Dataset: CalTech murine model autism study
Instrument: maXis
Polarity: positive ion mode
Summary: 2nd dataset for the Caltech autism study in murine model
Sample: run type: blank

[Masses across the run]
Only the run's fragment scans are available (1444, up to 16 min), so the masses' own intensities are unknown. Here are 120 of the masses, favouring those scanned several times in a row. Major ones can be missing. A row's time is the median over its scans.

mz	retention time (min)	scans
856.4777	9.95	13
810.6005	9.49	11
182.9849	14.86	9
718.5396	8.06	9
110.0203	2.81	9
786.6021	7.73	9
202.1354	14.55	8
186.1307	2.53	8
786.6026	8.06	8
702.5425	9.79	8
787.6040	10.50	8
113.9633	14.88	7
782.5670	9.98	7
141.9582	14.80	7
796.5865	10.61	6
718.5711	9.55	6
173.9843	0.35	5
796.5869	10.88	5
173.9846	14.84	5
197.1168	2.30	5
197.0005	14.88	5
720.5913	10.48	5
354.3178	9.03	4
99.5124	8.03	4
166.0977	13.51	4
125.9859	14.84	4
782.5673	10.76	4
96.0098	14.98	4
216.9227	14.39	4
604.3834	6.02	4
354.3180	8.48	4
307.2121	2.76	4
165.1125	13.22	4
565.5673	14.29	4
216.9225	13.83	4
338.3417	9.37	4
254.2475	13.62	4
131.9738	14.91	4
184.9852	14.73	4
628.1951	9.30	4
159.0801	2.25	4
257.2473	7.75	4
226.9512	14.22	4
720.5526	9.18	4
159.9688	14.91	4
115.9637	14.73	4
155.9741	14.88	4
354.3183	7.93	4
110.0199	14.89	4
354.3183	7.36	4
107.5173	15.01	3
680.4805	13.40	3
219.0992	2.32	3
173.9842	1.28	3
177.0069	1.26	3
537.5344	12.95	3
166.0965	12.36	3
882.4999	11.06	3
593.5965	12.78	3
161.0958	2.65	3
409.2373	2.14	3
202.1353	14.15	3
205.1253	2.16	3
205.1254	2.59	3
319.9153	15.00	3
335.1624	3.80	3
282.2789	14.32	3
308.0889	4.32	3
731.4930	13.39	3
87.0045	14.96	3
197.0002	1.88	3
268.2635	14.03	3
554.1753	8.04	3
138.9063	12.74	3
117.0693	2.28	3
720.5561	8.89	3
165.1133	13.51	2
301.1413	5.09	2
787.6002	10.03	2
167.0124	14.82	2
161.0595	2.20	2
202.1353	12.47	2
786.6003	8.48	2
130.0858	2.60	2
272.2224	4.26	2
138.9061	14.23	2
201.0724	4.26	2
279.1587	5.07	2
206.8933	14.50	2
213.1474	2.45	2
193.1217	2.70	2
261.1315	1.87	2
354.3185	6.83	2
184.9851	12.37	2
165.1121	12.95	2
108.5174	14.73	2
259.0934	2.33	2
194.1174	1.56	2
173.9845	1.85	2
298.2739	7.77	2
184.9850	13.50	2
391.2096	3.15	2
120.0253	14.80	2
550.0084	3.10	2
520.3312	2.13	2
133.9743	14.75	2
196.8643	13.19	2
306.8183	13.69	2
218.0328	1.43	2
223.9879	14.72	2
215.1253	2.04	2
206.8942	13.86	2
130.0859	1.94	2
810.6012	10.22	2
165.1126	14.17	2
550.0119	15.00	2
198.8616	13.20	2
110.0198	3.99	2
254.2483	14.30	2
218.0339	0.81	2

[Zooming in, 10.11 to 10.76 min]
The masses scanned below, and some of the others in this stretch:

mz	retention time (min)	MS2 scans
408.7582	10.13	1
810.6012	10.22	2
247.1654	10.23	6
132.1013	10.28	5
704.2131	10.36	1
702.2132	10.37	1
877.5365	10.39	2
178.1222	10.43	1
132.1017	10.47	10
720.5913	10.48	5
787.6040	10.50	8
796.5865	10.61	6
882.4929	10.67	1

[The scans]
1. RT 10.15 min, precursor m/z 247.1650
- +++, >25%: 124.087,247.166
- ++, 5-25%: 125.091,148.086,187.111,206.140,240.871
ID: Ion formula probably C12H19N6+. This scan alone may not settle the call. Confidence 0.69.
Assigned peaks:
247.166 C12H19N6+ (precursor)
206.140 C10H16N5+ loss of C2H3N
148.086 C8H10N3+ loss of C4H9N3
124.087 C6H10N3+

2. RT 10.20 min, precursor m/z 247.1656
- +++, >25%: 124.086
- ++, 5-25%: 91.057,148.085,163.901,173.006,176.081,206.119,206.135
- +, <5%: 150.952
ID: Ion formula probably C12H19N6+. This scan alone may not settle the call. Confidence 0.72.
Assigned peaks:
124.086 C6H10N3+

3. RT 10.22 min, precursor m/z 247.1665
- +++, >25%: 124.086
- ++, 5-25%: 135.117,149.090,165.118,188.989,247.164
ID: Ion formula probably C12H19N6+. This scan alone may not settle the call. Confidence 0.79.
Assigned peaks:
247.164 C12H19N6+ (precursor)
124.086 C6H10N3+

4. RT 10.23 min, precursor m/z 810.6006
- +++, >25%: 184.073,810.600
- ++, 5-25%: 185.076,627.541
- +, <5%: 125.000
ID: Fragments are those of a phosphatidylcholine. Mass fits PC 38:4, C46H84NO8P, as [M+H]+.
Assigned peaks:
810.600 C46H85NO8P+ (precursor)
184.073 C5H15NO4P+
125.000 C2H6O4P+

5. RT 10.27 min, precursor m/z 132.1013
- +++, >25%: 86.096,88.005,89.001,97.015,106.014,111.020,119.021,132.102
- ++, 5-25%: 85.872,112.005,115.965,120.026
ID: Ion formula C6H14NO2+; adduct and structure open. This scan alone may not settle the call. Much of the strong signal is not assigned to this ion.

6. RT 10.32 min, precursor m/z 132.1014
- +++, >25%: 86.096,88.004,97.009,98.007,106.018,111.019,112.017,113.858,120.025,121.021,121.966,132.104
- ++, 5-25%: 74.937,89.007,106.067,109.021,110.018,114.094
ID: Ion formula C6H14NO2+; adduct and structure open. Much of the strong signal is not assigned to this ion.

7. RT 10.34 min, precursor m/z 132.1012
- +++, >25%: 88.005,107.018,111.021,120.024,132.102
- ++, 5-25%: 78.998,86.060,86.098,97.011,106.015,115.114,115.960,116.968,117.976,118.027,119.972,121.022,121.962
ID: Ion formula probably C6H14NO2+. Much of the strong signal is not assigned to this ion.

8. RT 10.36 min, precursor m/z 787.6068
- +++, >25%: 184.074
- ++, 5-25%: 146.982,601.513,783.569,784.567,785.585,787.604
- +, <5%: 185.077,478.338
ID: Ion formula C44H85NO8P+; adduct and structure open. Confidence 0.92. Class: Glycerophospholipids. The selected precursor is its M+1 isotope peak.

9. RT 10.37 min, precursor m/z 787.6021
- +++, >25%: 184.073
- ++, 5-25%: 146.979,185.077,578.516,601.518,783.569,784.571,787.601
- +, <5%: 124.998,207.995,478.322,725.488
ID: Ion formula C44H85NO8P+; adduct and structure open. Confidence 0.90. Class: Glycerophospholipids. The selected precursor is its M+1 isotope peak.

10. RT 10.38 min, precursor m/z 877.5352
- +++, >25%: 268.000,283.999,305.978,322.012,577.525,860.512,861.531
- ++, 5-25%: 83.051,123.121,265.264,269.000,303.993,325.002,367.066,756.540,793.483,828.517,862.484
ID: Ion formula probably C45H82O14P+. This ion alone may not settle the call.

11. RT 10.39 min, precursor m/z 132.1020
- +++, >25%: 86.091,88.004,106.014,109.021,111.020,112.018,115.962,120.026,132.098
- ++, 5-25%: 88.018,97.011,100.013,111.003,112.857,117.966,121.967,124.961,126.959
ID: Ion formula C6H14NO2+; adduct and structure open. This scan alone may not settle the call. Much of the strong signal is not assigned to this ion.

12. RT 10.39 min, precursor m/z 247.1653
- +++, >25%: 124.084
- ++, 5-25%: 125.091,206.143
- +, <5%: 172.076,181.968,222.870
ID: Ion formula probably C12H19N6+. This scan alone may not settle the call. Much of the strong signal is not assigned to this ion.

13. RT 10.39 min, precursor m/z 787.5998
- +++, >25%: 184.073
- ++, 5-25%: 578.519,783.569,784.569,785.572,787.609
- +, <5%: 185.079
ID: Ion formula probably C44H85NO8P+. The selected precursor is its M+1 isotope peak. Confidence 0.73.

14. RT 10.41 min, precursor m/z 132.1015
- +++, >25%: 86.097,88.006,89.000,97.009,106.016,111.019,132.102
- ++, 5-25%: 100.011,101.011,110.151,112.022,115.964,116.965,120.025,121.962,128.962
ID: Ion formula C6H14NO2+; adduct and structure open. Much of the strong signal is not assigned to this ion.

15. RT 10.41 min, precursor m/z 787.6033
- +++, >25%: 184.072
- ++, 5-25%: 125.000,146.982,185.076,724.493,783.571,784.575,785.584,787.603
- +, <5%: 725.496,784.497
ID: Ion formula C44H85NO8P+; adduct and structure open. Confidence 0.93. Class: Glycerophospholipids. The selected precursor is its M+1 isotope peak.

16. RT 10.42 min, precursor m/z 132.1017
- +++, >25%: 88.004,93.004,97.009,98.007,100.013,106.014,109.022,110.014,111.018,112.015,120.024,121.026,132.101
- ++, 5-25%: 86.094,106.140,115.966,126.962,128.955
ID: Ion formula C6H14NO2+; adduct and structure open. Much of the strong signal is not assigned to this ion.

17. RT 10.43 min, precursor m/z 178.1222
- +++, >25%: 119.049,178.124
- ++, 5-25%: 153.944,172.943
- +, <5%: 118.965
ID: Ion formula C11H16NO+; adduct and structure open. Confidence 0.93.
Assigned peaks:
178.124 C11H16NO+ (precursor)
119.049 C8H7O+ loss of C3H9N

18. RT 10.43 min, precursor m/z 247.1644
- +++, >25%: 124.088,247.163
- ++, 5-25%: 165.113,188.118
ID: Ion formula probably C12H19N6+. This scan alone may not settle the call. Much of the strong signal is not assigned to this ion.

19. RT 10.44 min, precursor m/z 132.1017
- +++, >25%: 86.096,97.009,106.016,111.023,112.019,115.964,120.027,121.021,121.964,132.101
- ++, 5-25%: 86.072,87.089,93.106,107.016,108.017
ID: Ion formula C6H14NO2+; adduct and structure open. Much of the strong signal is not assigned to this ion.

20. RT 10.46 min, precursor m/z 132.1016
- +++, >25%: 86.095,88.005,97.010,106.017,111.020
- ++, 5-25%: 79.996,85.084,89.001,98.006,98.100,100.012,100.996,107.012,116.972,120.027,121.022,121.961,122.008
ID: Ion formula C6H14NO2+; adduct and structure open. This scan alone may not settle the call. Much of the strong signal is not assigned to this ion.

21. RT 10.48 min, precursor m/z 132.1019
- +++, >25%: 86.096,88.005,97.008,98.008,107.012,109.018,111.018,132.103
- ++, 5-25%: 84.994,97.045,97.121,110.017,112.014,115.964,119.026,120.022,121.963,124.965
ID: Ion C6H14NO2+, likely [M+H]+ of C6H13NO2; structure open. Much of the strong signal is not assigned to this ion.

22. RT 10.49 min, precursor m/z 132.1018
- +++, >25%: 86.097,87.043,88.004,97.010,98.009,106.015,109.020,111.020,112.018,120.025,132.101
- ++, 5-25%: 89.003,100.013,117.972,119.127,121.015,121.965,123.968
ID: Ion formula C6H14NO2+; adduct and structure open. Much of the strong signal is not assigned to this ion.

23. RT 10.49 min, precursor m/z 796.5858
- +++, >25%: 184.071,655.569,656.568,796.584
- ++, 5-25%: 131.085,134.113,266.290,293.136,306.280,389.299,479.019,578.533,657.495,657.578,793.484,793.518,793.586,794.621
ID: Ion formula C45H83NO8P+; adduct and structure open. Confidence 0.99. Class: Glycerophospholipids.
Assigned peaks:
796.584 C45H83NO8P+ (precursor)
657.578 C43H77O4+
656.568 C39H79NO4P+
655.569 C43H75O4+
578.533 C40H68NO+
306.280 C20H36NO+
293.136 C16H21O5+
184.071 C5H15NO4P+
131.085 C10H11+

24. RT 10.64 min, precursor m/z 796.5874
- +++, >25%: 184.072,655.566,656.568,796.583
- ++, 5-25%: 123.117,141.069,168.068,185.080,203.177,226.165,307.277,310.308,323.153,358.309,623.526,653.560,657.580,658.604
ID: Ion formula C45H83NO8P+; adduct and structure open. Confidence 0.95. Class: Glycerophospholipids.
Assigned peaks:
657.580 C43H77O4+
656.568 C39H79NO4P+
655.566 C43H75O4+
653.560 C40H78O4P+
358.309 C24H40NO+
310.308 C20H40NO+
185.080 C9H13O4+
184.072 C5H15NO4P+
141.069 C11H9+
123.117 C9H15+

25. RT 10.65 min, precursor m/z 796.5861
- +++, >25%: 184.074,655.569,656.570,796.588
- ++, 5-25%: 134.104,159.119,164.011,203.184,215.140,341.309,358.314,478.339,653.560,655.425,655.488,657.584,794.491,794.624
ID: Ion formula C45H83NO8P+; adduct and structure open. Confidence 1.00. Class: Glycerophospholipids.
Assigned peaks:
796.588 C45H83NO8P+ (precursor)
657.584 C43H77O4+
655.569 C43H75O4+
653.560 C40H78O4P+
184.074 C5H15NO4P+

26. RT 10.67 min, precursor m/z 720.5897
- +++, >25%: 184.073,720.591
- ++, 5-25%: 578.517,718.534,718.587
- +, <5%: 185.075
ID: Level 3: PC O-32:0 | C40H82NO7P | [M+H]+.
Assigned peaks:
184.073 C5H15NO4P+

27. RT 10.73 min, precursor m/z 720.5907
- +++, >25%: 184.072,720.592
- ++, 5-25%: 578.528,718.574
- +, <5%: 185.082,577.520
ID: [M+H]+ of PC O-32:0, C40H82NO7P (rule-based lipid annotation).
Assigned peaks:
720.592 C40H83NO7P+ (precursor)
578.528 C33H73NO4P+
577.520 C37H69O4+
185.082 C9H13O4+
184.072 C5H15NO4P+

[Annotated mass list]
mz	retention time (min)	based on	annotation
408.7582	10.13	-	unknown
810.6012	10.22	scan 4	PC 38:4, C46H84NO8P [M+H]+
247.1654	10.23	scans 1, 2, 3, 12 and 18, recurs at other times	tentatively C12H19N6+ (perhaps background, or a peak's tail)
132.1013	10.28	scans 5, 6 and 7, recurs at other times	probably C6H14NO2+ (the spectrum may be mixed) (perhaps background, or a peak's tail)
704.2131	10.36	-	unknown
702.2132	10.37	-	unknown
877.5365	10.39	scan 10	tentatively C45H82O14P+
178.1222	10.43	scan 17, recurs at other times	C11H16NO+ (perhaps background, or a peak's tail)
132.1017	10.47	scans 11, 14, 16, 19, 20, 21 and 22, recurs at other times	probably C6H13NO2 [M+H]+ (the spectrum may be mixed) (perhaps background, or a peak's tail)
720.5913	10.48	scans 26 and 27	PC O-32:0, C40H82NO7P [M+H]+
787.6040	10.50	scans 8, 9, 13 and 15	perhaps an isotope peak of C44H85NO8P+
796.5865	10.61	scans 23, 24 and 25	C45H83NO8P+
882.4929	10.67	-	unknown